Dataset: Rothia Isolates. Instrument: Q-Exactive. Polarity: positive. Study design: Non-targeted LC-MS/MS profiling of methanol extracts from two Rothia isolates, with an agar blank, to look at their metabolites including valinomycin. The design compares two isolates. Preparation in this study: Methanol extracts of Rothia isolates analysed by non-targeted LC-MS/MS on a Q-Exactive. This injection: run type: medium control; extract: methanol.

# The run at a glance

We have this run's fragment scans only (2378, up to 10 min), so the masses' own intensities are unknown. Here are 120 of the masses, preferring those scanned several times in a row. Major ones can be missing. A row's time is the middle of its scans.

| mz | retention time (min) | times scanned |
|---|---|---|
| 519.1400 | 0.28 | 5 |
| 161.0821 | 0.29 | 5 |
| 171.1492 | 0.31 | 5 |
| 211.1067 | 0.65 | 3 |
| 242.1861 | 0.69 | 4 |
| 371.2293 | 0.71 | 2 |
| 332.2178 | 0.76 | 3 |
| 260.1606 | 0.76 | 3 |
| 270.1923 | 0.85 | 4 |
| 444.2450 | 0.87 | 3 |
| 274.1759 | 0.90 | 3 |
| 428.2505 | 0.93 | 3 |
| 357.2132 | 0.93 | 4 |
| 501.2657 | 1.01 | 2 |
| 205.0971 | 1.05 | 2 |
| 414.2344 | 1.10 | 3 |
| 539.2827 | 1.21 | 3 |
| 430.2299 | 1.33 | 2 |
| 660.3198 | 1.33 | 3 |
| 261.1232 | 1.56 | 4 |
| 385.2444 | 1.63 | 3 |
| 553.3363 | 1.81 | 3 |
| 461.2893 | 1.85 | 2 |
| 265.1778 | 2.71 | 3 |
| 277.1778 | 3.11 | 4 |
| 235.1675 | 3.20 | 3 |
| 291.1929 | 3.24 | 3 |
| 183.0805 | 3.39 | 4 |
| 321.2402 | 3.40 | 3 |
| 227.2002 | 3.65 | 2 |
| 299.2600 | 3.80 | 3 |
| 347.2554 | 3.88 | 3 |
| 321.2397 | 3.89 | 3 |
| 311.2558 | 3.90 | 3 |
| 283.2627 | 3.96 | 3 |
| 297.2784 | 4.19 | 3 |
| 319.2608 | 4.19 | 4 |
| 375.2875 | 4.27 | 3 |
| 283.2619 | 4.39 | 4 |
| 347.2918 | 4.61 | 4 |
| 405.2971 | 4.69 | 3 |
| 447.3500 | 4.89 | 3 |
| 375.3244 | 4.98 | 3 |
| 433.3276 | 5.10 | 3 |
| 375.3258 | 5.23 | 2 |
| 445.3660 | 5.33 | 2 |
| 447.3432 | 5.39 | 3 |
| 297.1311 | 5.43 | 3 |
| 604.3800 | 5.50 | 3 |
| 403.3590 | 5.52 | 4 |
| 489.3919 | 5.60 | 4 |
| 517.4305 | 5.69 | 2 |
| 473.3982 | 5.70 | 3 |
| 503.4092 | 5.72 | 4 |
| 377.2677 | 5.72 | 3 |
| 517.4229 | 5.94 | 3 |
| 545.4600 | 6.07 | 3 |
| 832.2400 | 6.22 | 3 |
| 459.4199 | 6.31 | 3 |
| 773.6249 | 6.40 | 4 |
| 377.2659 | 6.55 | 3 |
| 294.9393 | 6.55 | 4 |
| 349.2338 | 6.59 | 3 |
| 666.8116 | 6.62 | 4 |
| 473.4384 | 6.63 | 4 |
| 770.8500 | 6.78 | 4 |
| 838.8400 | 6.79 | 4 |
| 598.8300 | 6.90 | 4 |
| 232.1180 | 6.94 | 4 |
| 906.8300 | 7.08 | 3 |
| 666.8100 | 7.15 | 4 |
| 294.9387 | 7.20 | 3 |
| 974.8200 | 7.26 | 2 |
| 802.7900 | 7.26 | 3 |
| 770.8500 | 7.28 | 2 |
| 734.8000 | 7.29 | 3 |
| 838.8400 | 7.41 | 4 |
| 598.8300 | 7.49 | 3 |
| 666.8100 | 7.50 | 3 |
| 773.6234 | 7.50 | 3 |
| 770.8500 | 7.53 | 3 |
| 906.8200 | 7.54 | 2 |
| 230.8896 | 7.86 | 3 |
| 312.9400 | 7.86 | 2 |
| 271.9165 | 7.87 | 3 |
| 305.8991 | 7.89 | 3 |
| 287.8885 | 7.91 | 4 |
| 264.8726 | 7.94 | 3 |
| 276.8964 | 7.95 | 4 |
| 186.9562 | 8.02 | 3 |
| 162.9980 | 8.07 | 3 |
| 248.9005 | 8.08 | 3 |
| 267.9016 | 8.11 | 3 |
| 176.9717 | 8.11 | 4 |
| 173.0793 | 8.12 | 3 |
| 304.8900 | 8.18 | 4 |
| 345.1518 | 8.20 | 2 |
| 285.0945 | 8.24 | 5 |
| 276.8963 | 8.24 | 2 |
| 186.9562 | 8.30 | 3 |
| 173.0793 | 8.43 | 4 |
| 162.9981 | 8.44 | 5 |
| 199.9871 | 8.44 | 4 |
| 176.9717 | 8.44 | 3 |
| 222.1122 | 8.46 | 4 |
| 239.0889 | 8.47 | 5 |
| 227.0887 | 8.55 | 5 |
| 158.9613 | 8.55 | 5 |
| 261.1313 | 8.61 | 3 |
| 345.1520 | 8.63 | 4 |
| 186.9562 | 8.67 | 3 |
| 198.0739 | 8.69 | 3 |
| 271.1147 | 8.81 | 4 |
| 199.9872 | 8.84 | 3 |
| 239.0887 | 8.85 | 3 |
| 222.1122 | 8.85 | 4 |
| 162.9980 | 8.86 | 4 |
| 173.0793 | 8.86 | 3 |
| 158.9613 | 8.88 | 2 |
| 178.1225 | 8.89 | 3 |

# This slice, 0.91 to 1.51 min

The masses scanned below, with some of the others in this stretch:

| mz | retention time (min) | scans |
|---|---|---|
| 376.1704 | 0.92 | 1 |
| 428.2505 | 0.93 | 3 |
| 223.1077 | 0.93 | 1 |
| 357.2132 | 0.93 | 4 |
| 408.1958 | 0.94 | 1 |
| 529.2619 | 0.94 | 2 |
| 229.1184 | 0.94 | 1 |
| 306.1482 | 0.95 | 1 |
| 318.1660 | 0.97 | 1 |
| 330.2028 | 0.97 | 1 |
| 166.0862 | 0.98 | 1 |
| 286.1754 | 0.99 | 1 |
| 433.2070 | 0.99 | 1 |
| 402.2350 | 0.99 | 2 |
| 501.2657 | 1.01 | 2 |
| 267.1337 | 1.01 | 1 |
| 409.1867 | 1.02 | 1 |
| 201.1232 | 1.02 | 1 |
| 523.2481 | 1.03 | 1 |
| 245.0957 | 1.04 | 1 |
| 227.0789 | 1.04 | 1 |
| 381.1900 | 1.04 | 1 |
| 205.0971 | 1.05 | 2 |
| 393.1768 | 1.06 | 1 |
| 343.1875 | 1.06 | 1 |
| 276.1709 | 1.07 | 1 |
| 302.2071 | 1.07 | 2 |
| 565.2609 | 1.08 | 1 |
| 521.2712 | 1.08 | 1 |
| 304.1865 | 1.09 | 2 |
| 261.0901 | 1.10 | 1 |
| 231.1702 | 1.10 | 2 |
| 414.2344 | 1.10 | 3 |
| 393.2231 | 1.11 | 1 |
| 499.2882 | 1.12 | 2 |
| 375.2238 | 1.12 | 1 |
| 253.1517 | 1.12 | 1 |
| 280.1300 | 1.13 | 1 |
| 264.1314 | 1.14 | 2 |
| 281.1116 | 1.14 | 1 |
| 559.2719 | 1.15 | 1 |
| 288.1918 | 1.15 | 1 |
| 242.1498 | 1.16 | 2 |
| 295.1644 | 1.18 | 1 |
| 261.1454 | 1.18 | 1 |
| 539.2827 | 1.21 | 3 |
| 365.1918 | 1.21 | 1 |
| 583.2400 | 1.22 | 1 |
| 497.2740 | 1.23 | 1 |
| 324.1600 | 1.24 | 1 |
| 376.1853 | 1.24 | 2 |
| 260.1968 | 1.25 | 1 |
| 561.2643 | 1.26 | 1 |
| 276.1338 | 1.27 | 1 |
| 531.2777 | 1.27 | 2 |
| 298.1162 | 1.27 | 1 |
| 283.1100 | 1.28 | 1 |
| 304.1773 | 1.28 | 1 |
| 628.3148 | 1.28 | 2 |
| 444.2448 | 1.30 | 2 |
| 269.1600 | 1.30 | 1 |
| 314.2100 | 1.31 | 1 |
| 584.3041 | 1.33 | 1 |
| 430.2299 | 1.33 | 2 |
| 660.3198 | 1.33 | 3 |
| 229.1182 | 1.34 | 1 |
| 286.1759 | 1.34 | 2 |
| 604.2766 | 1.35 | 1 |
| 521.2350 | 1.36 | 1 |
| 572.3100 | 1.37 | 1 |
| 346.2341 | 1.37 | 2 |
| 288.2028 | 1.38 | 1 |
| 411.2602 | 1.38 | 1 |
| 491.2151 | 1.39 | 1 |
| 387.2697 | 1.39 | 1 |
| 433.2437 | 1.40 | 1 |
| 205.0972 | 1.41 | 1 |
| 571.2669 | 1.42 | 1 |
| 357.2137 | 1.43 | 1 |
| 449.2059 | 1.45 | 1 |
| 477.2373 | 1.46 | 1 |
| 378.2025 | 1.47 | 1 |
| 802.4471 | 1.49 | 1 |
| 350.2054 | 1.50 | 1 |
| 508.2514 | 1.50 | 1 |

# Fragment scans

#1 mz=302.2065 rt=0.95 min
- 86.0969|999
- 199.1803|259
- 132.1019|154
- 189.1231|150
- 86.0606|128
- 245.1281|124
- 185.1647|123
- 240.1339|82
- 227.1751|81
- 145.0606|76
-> Likely formula C14H27N3O4 ([M+H]+, ion C14H28N3O4+).
Peak assignments: 86.0606 = C4H8NO+; 86.0969 = C5H12N+; 132.1019 = C6H14NO2+; 145.0606 = C5H9N2O3+; 185.1647 = C10H21N2O+; 189.1231 = C8H17N2O3+; 199.1803 = C11H23N2O+; 227.1751 = C12H23N2O2+ loss of C2H5NO2; 240.1339 = C11H18N3O3+

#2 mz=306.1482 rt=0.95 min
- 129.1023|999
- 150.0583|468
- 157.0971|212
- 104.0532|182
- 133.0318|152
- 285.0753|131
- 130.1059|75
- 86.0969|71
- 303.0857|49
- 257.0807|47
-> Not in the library, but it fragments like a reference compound (CSCCC(NC(=O)C(N)C(C)C)C(=O)O) offset by +57.0215 = +C2H3NO. That gives C12H23N3O4S ([M+H]+). Treat the relationship as a lead only.
Peak assignments: 86.0969 = C5H12N+; 104.0532 = C4H10NS+; 129.1023 = C6H13N2O+; 133.0318 = C5H9O2S+; 150.0583 = C5H12NO2S+

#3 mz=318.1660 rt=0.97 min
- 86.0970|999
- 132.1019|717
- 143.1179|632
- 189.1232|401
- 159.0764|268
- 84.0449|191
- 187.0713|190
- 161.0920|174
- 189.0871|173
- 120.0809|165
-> Likely formula C13H23N3O6 ([M+H]+, ion C13H24N3O6+).
Peak assignments: 84.0449 = C4H6NO+; 86.0970 = C5H12N+; 120.0809 = C8H10N+; 132.1019 = C6H14NO2+; 143.1179 = C7H15N2O+; 159.0764 = C6H11N2O3+; 161.0920 = C6H13N2O3+; 187.0713 = C7H11N2O4+; 189.0871 = C7H13N2O4+; 189.1232 = C8H17N2O3+

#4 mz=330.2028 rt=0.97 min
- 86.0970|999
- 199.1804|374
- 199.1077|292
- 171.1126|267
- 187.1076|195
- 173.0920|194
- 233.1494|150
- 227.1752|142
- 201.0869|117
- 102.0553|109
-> Likely formula C15H27N3O5 ([M+H]+, ion C15H28N3O5+). Class: Carboxylic acids and derivatives.
Peak assignments: 86.0970 = C5H12N+; 102.0553 = C4H8NO2+; 171.1126 = C8H15N2O2+; 173.0920 = C7H13N2O3+; 187.1076 = C8H15N2O3+; 199.1077 = C9H15N2O3+; 199.1804 = C11H23N2O+; 201.0869 = C8H13N2O4+; 227.1752 = C12H23N2O2+; 233.1494 = C10H21N2O4+ loss of C5H7NO

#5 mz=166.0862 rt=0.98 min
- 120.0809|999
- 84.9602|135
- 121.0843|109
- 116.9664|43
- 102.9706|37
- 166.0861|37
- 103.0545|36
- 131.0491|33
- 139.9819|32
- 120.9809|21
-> C9H11NO2, seen as [M+H]+. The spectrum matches Phenylalanine, NC(Cc1ccccc1)C(=O)O (MSI level 2). (Carboxylic acids and derivatives).
Peak assignments: 103.0545 = C8H7+ loss of CH5NO2; 120.0809 = C8H10N+ loss of CH2O2; 131.0491 = C9H7O+ loss of H2O + NH3; 166.0861 = C9H12NO2+ (precursor)

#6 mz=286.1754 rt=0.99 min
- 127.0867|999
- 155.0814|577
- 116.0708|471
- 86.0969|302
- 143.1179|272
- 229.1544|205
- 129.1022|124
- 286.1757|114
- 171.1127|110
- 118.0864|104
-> Likely formula C13H23N3O4 ([M+H]+, ion C13H24N3O4+). Class: Polypeptides.
Peak assignments: 86.0969 = C5H12N+; 116.0708 = C5H10NO2+; 118.0864 = C5H12NO2+; 127.0867 = C6H11N2O+; 129.1022 = C6H13N2O+; 143.1179 = C7H15N2O+; 155.0814 = C7H11N2O2+; 171.1127 = C8H15N2O2+; 229.1544 = C11H21N2O3+ loss of C2H3NO; 286.1757 = C13H24N3O4+ (precursor)
Structure candidates for C13H23N3O4 [M+H]+, most likely first: 0.20 Gly-Pro-Ile, CCC(C)C(NC(=O)C1CCCN1C(=O)CN)C(=O)O; 0.17 Gly-Pro-Leu, CC(C)CC(NC(=O)C1CCCN1C(=O)CN)C(=O)O; 0.63 something else

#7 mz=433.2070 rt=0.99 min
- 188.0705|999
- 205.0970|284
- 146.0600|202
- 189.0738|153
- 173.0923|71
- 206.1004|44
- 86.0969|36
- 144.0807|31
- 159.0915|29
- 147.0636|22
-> Likely formula C21H28N4O6 ([M+H]+, ion C21H29N4O6+).
Peak assignments: 146.0600 = C9H8NO+; 173.0923 = C7H13N2O3+; 188.0705 = C11H10NO2+; 205.0970 = C11H13N2O2+

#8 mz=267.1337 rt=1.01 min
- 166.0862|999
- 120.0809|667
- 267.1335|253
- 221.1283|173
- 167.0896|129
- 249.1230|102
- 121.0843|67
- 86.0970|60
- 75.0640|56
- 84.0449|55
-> [M+H]+ of C13H18N2O4; probably H-Thr-Phe-OH, CC(O)C(N)C(=O)NC(Cc1ccccc1)C(=O)O or a near isomer. Class: Carboxylic acids and derivatives.
Peak assignments: 84.0449 = C4H6NO+; 86.0970 = C5H12N+; 120.0809 = C8H10N+; 166.0862 = C9H12NO2+; 221.1283 = C12H17N2O2+ loss of CH2O2; 249.1230 = C13H17N2O3+ loss of H2O; 267.1335 = C13H19N2O4+ (precursor)

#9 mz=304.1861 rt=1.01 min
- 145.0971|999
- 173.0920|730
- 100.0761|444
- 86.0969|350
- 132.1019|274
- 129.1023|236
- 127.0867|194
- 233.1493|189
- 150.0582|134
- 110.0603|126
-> Likely formula C13H25N3O5 ([M+H]+, ion C13H26N3O5+).
Peak assignments: 86.0969 = C5H12N+; 100.0761 = C5H10NO+; 110.0603 = C6H8NO+; 127.0867 = C6H11N2O+; 129.1023 = C6H13N2O+; 132.1019 = C6H14NO2+; 145.0971 = C6H13N2O2+; 173.0920 = C7H13N2O3+; 233.1493 = C10H21N2O4+ loss of C3H5NO
Structure candidates for C13H25N3O5 [M+H]+, most likely first: 0.08 Thr-Ala-Ile, CCC(C)C(NC(=O)C(C)NC(=O)C(N)C(C)O)C(=O)O; 0.05 Thr-Ala-Leu, CC(C)CC(NC(=O)C(C)NC(=O)C(N)C(C)O)C(=O)O; 0.03 Ala-Thr-Ile, CCC(C)C(NC(=O)C(NC(=O)C(C)N)C(C)O)C(=O)O; 0.84 something else

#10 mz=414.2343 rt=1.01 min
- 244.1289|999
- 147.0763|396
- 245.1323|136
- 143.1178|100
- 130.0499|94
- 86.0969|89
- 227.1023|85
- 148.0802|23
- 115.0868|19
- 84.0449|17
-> Likely formula C18H31N5O6 ([M+H]+, ion C18H32N5O6+). Class: Polypeptides.
Peak assignments: 86.0969 = C5H12N+; 130.0499 = C5H8NO3+; 143.1178 = C7H15N2O+; 147.0763 = C5H11N2O3+; 227.1023 = C10H15N2O4+; 244.1289 = C10H18N3O4+
Structure candidates for C18H31N5O6 [M+H]+, most likely first: 0.11 CCC(C)C(NC(=O)CN)C(=O)N1CCCC1C(=O)NC(CCC(N)=O)C(=O)O (in silico); 0.05 CC(C)CC(NC(=O)CN)C(=O)N1CCCC1C(=O)NC(CCC(N)=O)C(=O)O (in silico); 0.84 something else

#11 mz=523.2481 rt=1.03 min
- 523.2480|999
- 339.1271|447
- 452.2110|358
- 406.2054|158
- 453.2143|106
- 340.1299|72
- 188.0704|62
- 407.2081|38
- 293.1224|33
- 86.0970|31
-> Likely formula C21H36N6O8 ([M+Na]+, ion C21H36N6NaO8+). This ion alone may not settle the call.
Peak assignments: 86.0970 = C5H12N+; 188.0704 = C11H10NO2+; 406.2054 = C17H29N5NaO5+; 452.2110 = C18H31N5NaO7+ loss of C3H5NO; 523.2480 = C21H36N6NaO8+ (precursor)

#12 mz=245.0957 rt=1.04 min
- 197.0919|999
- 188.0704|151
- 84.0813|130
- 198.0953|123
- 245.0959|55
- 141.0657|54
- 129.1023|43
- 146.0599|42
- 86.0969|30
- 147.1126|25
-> Tentatively CSCCC1NC(=O)C2CC(O)CN2C1=O or a related isomer (C10H16N2O3S, [M+H]+). Class: Carboxylic acids and derivatives.
Peak assignments: 84.0813 = C5H10N+; 129.1023 = C6H13N2O+; 141.0657 = C6H9N2O2+; 146.0599 = C9H8NO+; 197.0919 = C9H13N2O3+ loss of CH4S; 245.0959 = C10H17N2O3S+ (precursor)

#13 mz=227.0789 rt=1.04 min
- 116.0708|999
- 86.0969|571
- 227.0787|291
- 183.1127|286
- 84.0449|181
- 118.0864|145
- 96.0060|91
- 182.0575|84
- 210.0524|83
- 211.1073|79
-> [M+Na]+ of C11H12N2O2, probably Tryptophan, NC(Cc1c[nH]c2ccccc12)C(=O)O. Class: Indoles and derivatives. This ion alone may not settle the call.
Peak assignments: 84.0449 = C4H6NO+; 96.0060 = C2H3NNaO2+; 116.0708 = C5H10NO2+; 182.0575 = C10H9NNaO+ loss of CH3NO; 210.0524 = C11H9NNaO2+ loss of NH3; 227.0787 = C11H12N2NaO2+ (precursor)

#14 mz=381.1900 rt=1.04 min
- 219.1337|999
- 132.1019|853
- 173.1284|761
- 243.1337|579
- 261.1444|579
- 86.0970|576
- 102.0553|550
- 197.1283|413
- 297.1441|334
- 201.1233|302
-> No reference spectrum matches. No formula scored well. Fragments with one fitting formula: 173.1284 C8H17N2O2+, 132.1019 C6H14NO2+, 102.0553 C4H8NO2+, 86.0970 C5H12N+. Commonly read as 86.0970 (leucine or isoleucine immonium), though other structures fit.

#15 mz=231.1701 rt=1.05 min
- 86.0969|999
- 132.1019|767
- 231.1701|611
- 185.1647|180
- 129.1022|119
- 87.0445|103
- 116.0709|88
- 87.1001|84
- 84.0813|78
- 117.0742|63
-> Likely formula C11H22N2O3 ([M+H]+, ion C11H23N2O3+). Class: Carboxylic acids and derivatives.
Peak assignments: 84.0813 = C5H10N+; 86.0969 = C5H12N+; 87.0445 = C4H7O2+; 116.0709 = C5H10NO2+; 129.1022 = C6H13N2O+; 132.1019 = C6H14NO2+ loss of C5H9NO; 185.1647 = C10H21N2O+ loss of CH2O2; 231.1701 = C11H23N2O3+ (precursor)
Structure candidates for C11H22N2O3 [M+H]+, most likely first: 0.25 Valylleucine, CC(C)CC(NC(=O)C(N)C(C)C)C(=O)O; 0.11 ValylIsoleucine, CCC(C)C(NC(=O)C(N)C(C)C)C(=O)O; 0.04 Leucylvaline, CC(C)CC(N)C(=O)NC(C(=O)O)C(C)C; 0.60 something else

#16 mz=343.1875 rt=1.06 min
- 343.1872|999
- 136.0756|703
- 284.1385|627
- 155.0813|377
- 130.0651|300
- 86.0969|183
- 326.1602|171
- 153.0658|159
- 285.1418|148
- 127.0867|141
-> Best ion formula, uncertain: C17H23N6O2+.
Peak assignments: 86.0969 = C5H12N+; 127.0867 = C6H11N2O+; 130.0651 = C9H8N+; 136.0756 = C8H10NO+; 153.0658 = C7H9N2O2+; 155.0813 = C7H11N2O2+; 284.1385 = C16H18N3O2+ loss of CH5N3; 326.1602 = C17H20N5O2+ loss of NH3; 343.1872 = C17H23N6O2+ (precursor)
Structure candidates for C17H22N6O2 [M+H]+, most likely first: 0.35 NC(N)=NCCCC1NC(=O)C(Cc2c[nH]c3ccccc23)NC1=O; 0.65 something else

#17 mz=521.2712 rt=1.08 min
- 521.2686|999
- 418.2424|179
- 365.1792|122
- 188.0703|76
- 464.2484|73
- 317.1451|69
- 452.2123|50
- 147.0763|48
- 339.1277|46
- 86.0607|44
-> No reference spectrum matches. No formula scored well. Fragments with one fitting formula: 147.0763 C5H11N2O3+.

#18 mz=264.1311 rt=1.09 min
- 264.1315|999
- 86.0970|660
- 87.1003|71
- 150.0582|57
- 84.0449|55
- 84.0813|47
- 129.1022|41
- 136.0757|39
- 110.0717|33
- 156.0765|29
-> Tentatively CC(C)CC1NC(=O)C(CCC(N)=O)NC1=O or a related isomer (C11H19N3O3, [M+Na]+). Class: Carboxylic acids and derivatives. This ion alone may not settle the call.
Peak assignments: 84.0449 = C4H6NO+; 84.0813 = C5H10N+; 86.0970 = C5H12N+; 110.0717 = C5H8N3+; 129.1022 = C6H13N2O+; 136.0757 = C8H10NO+; 156.0765 = C6H10N3O2+; 264.1315 = C11H19N3NaO3+ (precursor)

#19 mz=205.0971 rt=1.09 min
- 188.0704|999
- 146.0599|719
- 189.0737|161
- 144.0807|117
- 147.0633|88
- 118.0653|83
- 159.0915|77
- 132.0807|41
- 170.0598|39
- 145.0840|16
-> Elutes with scan 13, and the two masses fit one molecule, C11H12N2O2, as [M+Na]+ there and [M+H]+ here. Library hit: Tryptophan; C11H12N2O2; [M+H]+; NC(Cc1c[nH]c2ccccc12)C(=O)O. The spectrum does not separate it from O=C(O)CNCc1c[nH]c2ccccc12. Belongs to Organoheterocyclic compounds / Indoles and derivatives.
Peak assignments: 118.0653 = C8H8N+ loss of C3H5NO2; 132.0807 = C9H10N+ loss of C2H3NO2; 144.0807 = C10H10N+ loss of CH3NO2; 146.0599 = C9H8NO+ loss of C2H5NO; 159.0915 = C10H11N2+ loss of CH2O2; 170.0598 = C11H8NO+ loss of H2O + NH3; 188.0704 = C11H10NO2+ loss of NH3

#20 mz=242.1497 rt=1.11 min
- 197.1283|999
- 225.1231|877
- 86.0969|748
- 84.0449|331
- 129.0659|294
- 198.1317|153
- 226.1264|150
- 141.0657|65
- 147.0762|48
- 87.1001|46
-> Elutes with scan 18, and together they fit one molecule, C11H19N3O3, as [M+Na]+ there and [M+H]+ here. Tentatively CC(C)CC1NC(=O)C(CCC(N)=O)NC1=O or a related isomer (C11H19N3O3, [M+H]+). Class: Carboxylic acids and derivatives.
Peak assignments: 84.0449 = C4H6NO+; 86.0969 = C5H12N+; 129.0659 = C5H9N2O2+; 141.0657 = C6H9N2O2+; 147.0762 = C5H11N2O3+ loss of C6H9N; 197.1283 = C10H17N2O2+ loss of CH3NO; 225.1231 = C11H17N2O3+ loss of NH3

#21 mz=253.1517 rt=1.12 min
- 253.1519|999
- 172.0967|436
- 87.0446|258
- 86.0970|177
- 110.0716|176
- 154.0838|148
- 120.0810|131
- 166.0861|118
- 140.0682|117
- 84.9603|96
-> Comes out with scan 15, and together they fit one molecule, C11H22N2O3, as [M+H]+ there and [M+Na]+ here. [M+Na]+ of C11H22N2O3; probably H-Ile-Val-OH, CCC(C)C(N)C(=O)NC(C(=O)O)C(C)C or a near isomer. Class: Carboxylic acids and derivatives. This ion alone may not settle the call.
Peak assignments: 86.0970 = C5H12N+; 87.0446 = C4H7O2+; 120.0810 = C8H10N+; 140.0682 = C5H11NNaO2+; 154.0838 = C6H13NNaO2+ loss of C5H9NO; 166.0861 = C9H12NO2+; 172.0967 = C8H14NO3+ loss of C3H8NNa; 253.1519 = C11H22N2NaO3+ (precursor)

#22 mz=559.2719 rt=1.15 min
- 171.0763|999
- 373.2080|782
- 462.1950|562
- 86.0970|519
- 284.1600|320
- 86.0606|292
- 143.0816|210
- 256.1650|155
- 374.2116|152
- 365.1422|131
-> Likely formula C23H38N6O10 ([M+H]+, ion C23H39N6O10+). Class: Carboxylic acids and derivatives.
Peak assignments: 86.0606 = C4H8NO+; 86.0970 = C5H12N+; 143.0816 = C6H11N2O2+; 171.0763 = C7H11N2O3+; 256.1650 = C12H22N3O3+; 284.1600 = C13H22N3O4+; 365.1422 = C11H21N6O8+; 462.1950 = C18H30N4O10+•

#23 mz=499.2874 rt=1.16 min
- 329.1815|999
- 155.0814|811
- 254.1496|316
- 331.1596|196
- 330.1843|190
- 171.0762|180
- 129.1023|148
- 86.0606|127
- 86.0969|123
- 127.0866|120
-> Best ion formula, uncertain: C22H39N6O7+.
Peak assignments: 86.0606 = C4H8NO+; 86.0969 = C5H12N+; 127.0866 = C6H11N2O+; 129.1023 = C6H13N2O+; 155.0814 = C7H11N2O2+; 171.0762 = C7H11N2O3+; 254.1496 = C12H20N3O3+; 329.1815 = C14H25N4O5+

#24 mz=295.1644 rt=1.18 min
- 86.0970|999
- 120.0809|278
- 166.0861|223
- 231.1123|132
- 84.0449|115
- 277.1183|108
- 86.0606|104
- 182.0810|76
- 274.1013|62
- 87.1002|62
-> Tentatively H-Leu-Tyr-OH, CC(C)CC(N)C(=O)NC(Cc1ccc(O)cc1)C(=O)O or a related isomer (C15H22N2O4, [M+H]+). Class: Carboxylic acids and derivatives.
Peak assignments: 84.0449 = C4H6NO+; 86.0606 = C4H8NO+; 86.0970 = C5H12N+; 120.0809 = C8H10N+; 166.0861 = C9H12NO2+; 182.0810 = C9H12NO3+; 231.1123 = C13H15N2O2+

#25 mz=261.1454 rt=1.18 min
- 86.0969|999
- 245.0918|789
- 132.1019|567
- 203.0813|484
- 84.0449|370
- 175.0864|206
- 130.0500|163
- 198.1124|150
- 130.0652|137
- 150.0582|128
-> Tentatively gamma-Glutamylleucine, CC(C)CC(NC(=O)CCC(N)C(=O)O)C(=O)O or a related isomer (C11H20N2O5, [M+H]+). Class: Carboxylic acids and derivatives.
Peak assignments: 84.0449 = C4H6NO+; 86.0969 = C5H12N+; 130.0500 = C5H8NO3+; 130.0652 = C9H8N+; 132.1019 = C6H14NO2+; 175.0864 = C10H11N2O+; 198.1124 = C10H16NO3+ loss of CH5NO2

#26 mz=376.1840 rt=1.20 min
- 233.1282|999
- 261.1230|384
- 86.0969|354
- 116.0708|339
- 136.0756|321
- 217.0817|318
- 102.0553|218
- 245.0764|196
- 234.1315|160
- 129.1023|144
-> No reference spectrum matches. No formula scored well. Fragments with one fitting formula: 136.0756 C8H10NO+, 129.1023 C6H13N2O+, 116.0708 C5H10NO2+, 102.0553 C4H8NO2+, 86.0969 C5H12N+. Commonly read as 136.0756 (tyrosine immonium), 86.0969 (leucine or isoleucine immonium), though other structures fit.

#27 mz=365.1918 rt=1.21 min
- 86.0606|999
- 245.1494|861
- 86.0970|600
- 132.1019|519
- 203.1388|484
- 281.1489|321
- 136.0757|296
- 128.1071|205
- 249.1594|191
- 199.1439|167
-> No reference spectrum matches. Formula candidates: C15H29N2O8+ 0.62. Under C15H29N2O8+: fragment formulas: 281.1489 C14H21N2O4+, 249.1594 C14H21N2O2+, 245.1494 C11H21N2O4+, 203.1388 C9H19N2O3+, 199.1439 C10H19N2O2+, 136.0757 C8H10NO+, 132.1019 C6H14NO2+, 128.1071 C7H14NO+, 86.0970 C5H12N+, 86.0606 C4H8NO+. Losses from the precursor: C6H10O5 to 203.1388.

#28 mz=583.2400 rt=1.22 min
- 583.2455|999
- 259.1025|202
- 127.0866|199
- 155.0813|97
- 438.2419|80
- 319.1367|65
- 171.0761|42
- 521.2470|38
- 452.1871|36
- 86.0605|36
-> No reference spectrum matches. No formula scored well. Fragments with one fitting formula: 171.0761 C7H11N2O3+, 155.0813 C7H11N2O2+, 127.0866 C6H11N2O+, 86.0605 C4H8NO+.

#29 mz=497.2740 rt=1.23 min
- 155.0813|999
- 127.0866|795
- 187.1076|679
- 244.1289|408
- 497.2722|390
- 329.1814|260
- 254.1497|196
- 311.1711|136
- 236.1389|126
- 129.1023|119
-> [M+H]+ of C22H36N6O7; probably CC(NC(=O)C1CCCN1C(=O)CNC(=O)C(NC(=O)C1CCCN1C(=O)CN)C(C)C)C(=O)O or a near isomer. Class: Polypeptides.
Peak assignments: 127.0866 = C6H11N2O+; 129.1023 = C6H13N2O+; 155.0813 = C7H11N2O2+; 187.1076 = C8H15N2O3+; 236.1389 = C12H18N3O2+; 244.1289 = C10H18N3O4+; 254.1497 = C12H20N3O3+; 311.1711 = C14H23N4O4+; 329.1814 = C14H25N4O5+; 497.2722 = C22H37N6O7+ (precursor)

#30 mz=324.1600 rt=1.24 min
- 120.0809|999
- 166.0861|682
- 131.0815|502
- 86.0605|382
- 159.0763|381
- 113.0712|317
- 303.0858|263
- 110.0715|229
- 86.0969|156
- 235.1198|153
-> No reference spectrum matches. No formula scored well. Fragments with one fitting formula: 159.0763 C6H11N2O3+, 131.0815 C5H11N2O2+, 120.0809 C8H10N+, 113.0712 C5H9N2O+, 110.0715 C5H8N3+, 86.0969 C5H12N+, 86.0605 C4H8NO+. Commonly read as 120.0809 (phenylalanine immonium), 110.0715 (histidine immonium), 86.0969 (leucine or isoleucine immonium), though other structures fit.

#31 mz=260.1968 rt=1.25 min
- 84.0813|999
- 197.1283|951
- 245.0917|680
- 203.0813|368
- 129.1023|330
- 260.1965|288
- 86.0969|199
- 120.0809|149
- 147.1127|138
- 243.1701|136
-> Likely formula C12H25N3O3 ([M+H]+, ion C12H26N3O3+). Class: Carboxylic acids and derivatives.
Peak assignments: 84.0813 = C5H10N+; 86.0969 = C5H12N+; 120.0809 = C8H10N+; 129.1023 = C6H13N2O+; 147.1127 = C6H15N2O2+; 197.1283 = C10H17N2O2+; 243.1701 = C12H23N2O3+ loss of NH3; 260.1965 = C12H26N3O3+ (precursor)

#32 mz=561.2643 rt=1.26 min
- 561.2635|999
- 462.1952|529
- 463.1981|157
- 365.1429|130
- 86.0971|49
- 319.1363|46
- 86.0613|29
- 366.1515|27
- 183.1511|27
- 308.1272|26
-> Likely formula C24H38N6O8 ([M+Na]+, ion C24H38N6NaO8+). Class: Polypeptides. This ion alone may not settle the call.
Peak assignments: 86.0971 = C5H12N+; 308.1272 = C19H18NO3+; 366.1515 = C16H25NNaO7+; 462.1952 = C19H29N5NaO7+ loss of C5H9NO; 561.2635 = C24H38N6NaO8+ (precursor)

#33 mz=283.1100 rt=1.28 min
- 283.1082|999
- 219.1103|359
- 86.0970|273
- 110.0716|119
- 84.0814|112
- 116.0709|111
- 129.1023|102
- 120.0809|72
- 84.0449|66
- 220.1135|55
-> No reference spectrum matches. No formula scored well. Fragments with one fitting formula: 129.1023 C6H13N2O+, 120.0809 C8H10N+, 116.0709 C5H10NO2+, 86.0970 C5H12N+, 84.0814 C5H10N+, 84.0449 C4H6NO+. Commonly read as 120.0809 (phenylalanine immonium), 86.0970 (leucine or isoleucine immonium), 84.0814 (lysine or pipecolate immonium), though other structures fit.

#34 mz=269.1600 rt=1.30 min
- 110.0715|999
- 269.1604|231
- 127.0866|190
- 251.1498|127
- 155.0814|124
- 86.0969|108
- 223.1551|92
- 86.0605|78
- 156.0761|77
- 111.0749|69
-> Tentatively Histidinyl-Leucine, CC(C)CC(NC(=O)C(N)Cc1c[nH]cn1)C(=O)O or a related isomer (C12H20N4O3, [M+H]+). Class: Carboxylic acids and derivatives.
Peak assignments: 86.0605 = C4H8NO+; 86.0969 = C5H12N+; 110.0715 = C5H8N3+; 127.0866 = C6H11N2O+; 155.0814 = C7H11N2O2+; 156.0761 = C6H10N3O2+; 223.1551 = C11H19N4O+ loss of CH2O2; 251.1498 = C12H19N4O2+ loss of H2O; 269.1604 = C12H21N4O3+ (precursor)
Structure candidates for C12H20N4O3 [M+H]+, most likely first: 0.26 Histidinyl-Leucine, CC(C)CC(NC(=O)C(N)Cc1c[nH]cn1)C(=O)O; 0.11 Histidinyl-Isoleucine, CCC(C)C(NC(=O)C(N)Cc1c[nH]cn1)C(=O)O; 0.63 something else

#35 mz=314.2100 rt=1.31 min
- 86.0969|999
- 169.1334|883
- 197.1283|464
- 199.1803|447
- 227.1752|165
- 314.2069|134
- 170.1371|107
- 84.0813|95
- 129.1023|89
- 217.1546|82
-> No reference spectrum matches. No formula scored well. Fragments with one fitting formula: 86.0969 C5H12N+, 84.0813 C5H10N+. Commonly read as 86.0969 (leucine or isoleucine immonium), though other structures fit.

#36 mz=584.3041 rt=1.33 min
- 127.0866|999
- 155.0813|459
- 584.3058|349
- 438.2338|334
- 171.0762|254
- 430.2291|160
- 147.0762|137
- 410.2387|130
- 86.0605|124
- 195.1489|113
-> Likely formula C25H41N7O9 ([M+H]+, ion C25H42N7O9+).
Peak assignments: 86.0605 = C4H8NO+; 127.0866 = C6H11N2O+; 147.0762 = C5H11N2O3+; 155.0813 = C7H11N2O2+; 171.0762 = C7H11N2O3+; 195.1489 = C11H19N2O+; 430.2291 = C18H32N5O7+; 438.2338 = C20H32N5O6+; 584.3058 = C25H42N7O9+ (precursor)

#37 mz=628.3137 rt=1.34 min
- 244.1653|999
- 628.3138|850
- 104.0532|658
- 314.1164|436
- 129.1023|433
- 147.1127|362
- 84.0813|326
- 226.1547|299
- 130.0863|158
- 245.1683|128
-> Likely formula C27H45N7O8S ([M+H]+, ion C27H46N7O8S+). Class: Polypeptides.
Peak assignments: 84.0813 = C5H10N+; 104.0532 = C4H10NS+; 129.1023 = C6H13N2O+; 130.0863 = C6H12NO2+; 147.1127 = C6H15N2O2+; 226.1547 = C11H20N3O2+; 244.1653 = C11H22N3O3+; 314.1164 = C13H20N3O4S+; 628.3138 = C27H46N7O8S+ (precursor)
Structure candidates for C27H45N7O8S [M+H]+, most likely first: 0.14 CSCCC(NC(=O)C(C)NC(=O)C1CCC(=O)N1)C(=O)NC(C)C(=O)N1CCCC1C(=O)NC(CCCCN)C(=O)O (in silico); 0.86 something else

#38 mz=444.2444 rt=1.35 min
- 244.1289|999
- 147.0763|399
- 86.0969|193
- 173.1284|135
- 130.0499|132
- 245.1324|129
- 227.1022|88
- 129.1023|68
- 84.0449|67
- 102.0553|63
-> Best ion formula, uncertain: C19H34N5O7+.
Peak assignments: 84.0449 = C4H6NO+; 86.0969 = C5H12N+; 102.0553 = C4H8NO2+; 129.1023 = C6H13N2O+; 130.0499 = C5H8NO3+; 147.0763 = C5H11N2O3+; 173.1284 = C8H17N2O2+; 227.1022 = C10H15N2O4+; 244.1289 = C10H18N3O4+

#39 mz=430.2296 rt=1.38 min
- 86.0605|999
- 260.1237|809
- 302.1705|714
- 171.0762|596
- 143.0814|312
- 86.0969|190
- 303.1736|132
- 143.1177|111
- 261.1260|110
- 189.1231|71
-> Likely formula C18H31N5O7 ([M+H]+, ion C18H32N5O7+). Class: Carboxylic acids and derivatives. This scan alone may not settle the call.
Peak assignments: 86.0605 = C4H8NO+; 86.0969 = C5H12N+; 143.0814 = C6H11N2O2+; 143.1177 = C7H15N2O+; 171.0762 = C7H11N2O3+; 189.1231 = C8H17N2O3+; 260.1237 = C10H18N3O5+; 302.1705 = C13H24N3O5+
Structure candidates for C18H31N5O7 [M+H]+, most likely first: 0.08 CC(C)CC(NC(=O)CN)C(=O)N1CC(O)CC1C(=O)NCC(=O)NC(C)C(=O)O (in silico); 0.03 CCC(C)C(NC(=O)CN)C(=O)N1CC(O)CC1C(=O)NCC(=O)NC(C)C(=O)O (in silico); 0.89 something else

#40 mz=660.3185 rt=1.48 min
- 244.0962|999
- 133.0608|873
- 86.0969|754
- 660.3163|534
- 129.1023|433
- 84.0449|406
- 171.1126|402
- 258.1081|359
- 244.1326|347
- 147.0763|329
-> Likely formula C27H45N7O12 ([M+H]+, ion C27H46N7O12+). Class: Polypeptides.
Peak assignments: 84.0449 = C4H6NO+; 86.0969 = C5H12N+; 129.1023 = C6H13N2O+; 133.0608 = C4H9N2O3+; 147.0763 = C5H11N2O3+; 171.1126 = C8H15N2O2+; 244.0962 = C14H14NO3+; 244.1326 = C15H18NO2+; 258.1081 = C10H16N3O5+; 660.3163 = C27H46N7O12+ (precursor)

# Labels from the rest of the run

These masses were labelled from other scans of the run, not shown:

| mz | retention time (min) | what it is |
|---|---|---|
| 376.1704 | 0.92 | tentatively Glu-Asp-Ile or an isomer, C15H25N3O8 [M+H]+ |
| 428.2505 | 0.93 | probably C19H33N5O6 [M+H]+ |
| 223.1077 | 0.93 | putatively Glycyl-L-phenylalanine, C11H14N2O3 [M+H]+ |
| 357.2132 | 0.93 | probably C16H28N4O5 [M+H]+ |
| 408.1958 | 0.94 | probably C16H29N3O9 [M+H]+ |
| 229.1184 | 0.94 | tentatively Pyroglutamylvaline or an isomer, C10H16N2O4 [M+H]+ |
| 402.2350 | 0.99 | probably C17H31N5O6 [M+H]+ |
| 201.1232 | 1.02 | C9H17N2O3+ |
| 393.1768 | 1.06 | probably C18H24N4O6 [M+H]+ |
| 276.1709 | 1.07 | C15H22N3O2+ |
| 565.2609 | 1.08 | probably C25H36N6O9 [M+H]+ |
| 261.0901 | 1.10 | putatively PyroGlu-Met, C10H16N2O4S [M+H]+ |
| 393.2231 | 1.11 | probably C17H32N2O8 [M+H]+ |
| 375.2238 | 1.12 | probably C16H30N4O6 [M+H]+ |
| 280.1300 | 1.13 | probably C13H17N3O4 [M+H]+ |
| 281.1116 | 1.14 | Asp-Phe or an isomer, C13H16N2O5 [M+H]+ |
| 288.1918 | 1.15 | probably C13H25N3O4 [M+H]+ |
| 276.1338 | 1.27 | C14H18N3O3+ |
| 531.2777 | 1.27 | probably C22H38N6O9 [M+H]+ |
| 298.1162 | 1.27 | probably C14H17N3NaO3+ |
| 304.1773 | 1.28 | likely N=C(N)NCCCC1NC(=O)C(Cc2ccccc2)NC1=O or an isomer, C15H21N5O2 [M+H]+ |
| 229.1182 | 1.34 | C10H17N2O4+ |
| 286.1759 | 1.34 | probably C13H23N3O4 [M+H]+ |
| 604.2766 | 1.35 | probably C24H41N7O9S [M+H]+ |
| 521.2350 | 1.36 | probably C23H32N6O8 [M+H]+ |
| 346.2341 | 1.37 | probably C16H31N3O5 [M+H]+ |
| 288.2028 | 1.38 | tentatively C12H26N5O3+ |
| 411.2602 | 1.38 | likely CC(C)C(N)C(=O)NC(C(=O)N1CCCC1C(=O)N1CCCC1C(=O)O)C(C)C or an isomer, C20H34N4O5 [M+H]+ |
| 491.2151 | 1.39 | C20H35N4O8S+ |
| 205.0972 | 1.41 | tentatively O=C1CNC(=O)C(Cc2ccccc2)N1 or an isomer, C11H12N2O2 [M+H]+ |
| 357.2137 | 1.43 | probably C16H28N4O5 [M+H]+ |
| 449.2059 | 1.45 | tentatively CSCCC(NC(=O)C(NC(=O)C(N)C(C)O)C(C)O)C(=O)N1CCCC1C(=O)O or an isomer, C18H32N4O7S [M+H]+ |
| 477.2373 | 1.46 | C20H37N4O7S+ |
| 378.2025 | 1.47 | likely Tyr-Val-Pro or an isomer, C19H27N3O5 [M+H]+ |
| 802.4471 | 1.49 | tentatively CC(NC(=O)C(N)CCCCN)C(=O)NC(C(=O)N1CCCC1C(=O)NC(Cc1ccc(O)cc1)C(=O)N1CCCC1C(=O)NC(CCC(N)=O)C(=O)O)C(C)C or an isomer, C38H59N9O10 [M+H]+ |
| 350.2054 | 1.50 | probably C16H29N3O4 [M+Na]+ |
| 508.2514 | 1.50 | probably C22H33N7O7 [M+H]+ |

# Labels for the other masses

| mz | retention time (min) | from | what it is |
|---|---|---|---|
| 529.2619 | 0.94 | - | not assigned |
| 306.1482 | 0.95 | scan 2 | probably C12H23N3O4S [M+H]+ |
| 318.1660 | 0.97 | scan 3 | probably C13H23N3O6 [M+H]+ |
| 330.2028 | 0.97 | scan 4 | probably C15H27N3O5 [M+H]+ |
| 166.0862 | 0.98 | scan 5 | putatively Phenylalanine, C9H11NO2 [M+H]+ |
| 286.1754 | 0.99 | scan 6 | probably C13H23N3O4 [M+H]+ |
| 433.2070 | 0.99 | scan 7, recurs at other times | probably C21H28N4O6 [M+H]+ (perhaps background, or a peak's tail) |
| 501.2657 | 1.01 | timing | probably [M+H]+ of the molecule that gives 523.2481 (C21H36N6O8) |
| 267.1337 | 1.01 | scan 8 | likely H-Thr-Phe-OH or an isomer, C13H18N2O4 [M+H]+ |
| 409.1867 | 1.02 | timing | probably [2M+H]+ of the molecule that gives 205.0971 (putatively Tryptophan or an isomer) |
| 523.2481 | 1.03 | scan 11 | probably C21H36N6O8 [M+Na]+ |
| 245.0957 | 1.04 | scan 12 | tentatively CSCCC1NC(=O)C2CC(O)CN2C1=O or an isomer, C10H16N2O3S [M+H]+ |
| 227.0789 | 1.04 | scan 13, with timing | probably [M+Na]+ of the molecule that gives 205.0971 (putatively Tryptophan or an isomer) |
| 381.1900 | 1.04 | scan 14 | not assigned |
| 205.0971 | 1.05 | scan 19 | putatively Tryptophan or an isomer, C11H12N2O2 [M+H]+ |
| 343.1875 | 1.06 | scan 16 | tentatively C17H23N6O2+ |
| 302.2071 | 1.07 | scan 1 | probably C14H27N3O4 [M+H]+ |
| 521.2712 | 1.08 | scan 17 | not assigned |
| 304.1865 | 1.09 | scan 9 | probably C13H25N3O5 [M+H]+ |
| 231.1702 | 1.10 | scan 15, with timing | probably [M+H]+ of the molecule that gives 253.1517 (likely H-Ile-Val-OH or an isomer) |
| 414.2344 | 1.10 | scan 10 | probably C18H31N5O6 [M+H]+ |
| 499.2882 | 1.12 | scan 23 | tentatively C22H39N6O7+ |
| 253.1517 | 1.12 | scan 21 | likely H-Ile-Val-OH or an isomer, C11H22N2O3 [M+Na]+ |
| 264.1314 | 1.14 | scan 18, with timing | probably [M+Na]+ of the molecule that gives 242.1498 (tentatively CC(C)CC1NC(=O)C(CCC(N)=O)NC1=O or an isomer) |
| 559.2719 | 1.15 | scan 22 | probably C23H38N6O10 [M+H]+ |
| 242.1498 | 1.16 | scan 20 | tentatively CC(C)CC1NC(=O)C(CCC(N)=O)NC1=O or an isomer, C11H19N3O3 [M+H]+ |
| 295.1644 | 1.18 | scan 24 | tentatively H-Leu-Tyr-OH or an isomer, C15H22N2O4 [M+H]+ |
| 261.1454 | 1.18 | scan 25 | tentatively gamma-Glutamylleucine or an isomer, C11H20N2O5 [M+H]+ |
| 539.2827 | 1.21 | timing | probably [M+H]+ of the molecule that gives 561.2643 (C24H38N6O8) |
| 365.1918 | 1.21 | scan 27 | not assigned |
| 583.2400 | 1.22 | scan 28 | not assigned |
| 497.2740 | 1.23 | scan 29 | likely CC(NC(=O)C1CCCN1C(=O)CNC(=O)C(NC(=O)C1CCCN1C(=O)CN)C(C)C)C(=O)O or an isomer, C22H36N6O7 [M+H]+ |
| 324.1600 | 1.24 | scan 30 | not assigned |
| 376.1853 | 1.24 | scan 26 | not assigned |
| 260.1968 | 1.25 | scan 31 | probably C12H25N3O3 [M+H]+ |
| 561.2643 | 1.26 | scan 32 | probably C24H38N6O8 [M+Na]+ |
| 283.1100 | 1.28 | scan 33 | not assigned |
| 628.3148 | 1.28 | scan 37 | probably C27H45N7O8S [M+H]+ |
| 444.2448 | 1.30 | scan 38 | tentatively C19H34N5O7+ |
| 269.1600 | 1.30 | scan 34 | tentatively Histidinyl-Leucine or an isomer, C12H20N4O3 [M+H]+ |
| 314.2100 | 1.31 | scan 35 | not assigned |
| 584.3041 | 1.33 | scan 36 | probably C25H41N7O9 [M+H]+ |
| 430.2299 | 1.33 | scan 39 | probably C18H31N5O7 [M+H]+ |
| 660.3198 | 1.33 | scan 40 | probably C27H45N7O12 [M+H]+ |
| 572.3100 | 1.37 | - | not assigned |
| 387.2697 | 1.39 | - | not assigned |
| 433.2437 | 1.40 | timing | probably [M+Na]+ of the molecule that gives 411.2602 (C20H34N4O5) |
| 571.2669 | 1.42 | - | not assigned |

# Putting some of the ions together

- At 1.03 min, 2 masses probably come from one molecule, C21H36N6O8: 523.2481 [M+Na]+ and 501.2657 [M+H]+.
- At 1.05 min, 3 masses probably come from one molecule, putatively Tryptophan or an isomer (C11H12N2O2): 205.0971 [M+H]+, 227.0789 [M+Na]+ and 409.1867 [2M+H]+.
- At 1.12 min, 2 masses probably come from one molecule, likely H-Ile-Val-OH or an isomer (C11H22N2O3): 253.1517 [M+Na]+ and 231.1702 [M+H]+.
- At 1.16 min, 2 masses probably come from one molecule, tentatively CC(C)CC1NC(=O)C(CCC(N)=O)NC1=O or an isomer (C11H19N3O3): 242.1498 [M+H]+ and 264.1314 [M+Na]+.
- At 1.26 min, 2 masses probably come from one molecule, C24H38N6O8: 561.2643 [M+Na]+ and 539.2827 [M+H]+.
- At 1.38 min, 2 masses probably come from one molecule, likely CC(C)C(N)C(=O)NC(C(=O)N1CCCC1C(=O)N1CCCC1C(=O)O)C(C)C or an isomer (C20H34N4O5): 411.2602 [M+H]+ and 433.2437 [M+Na]+.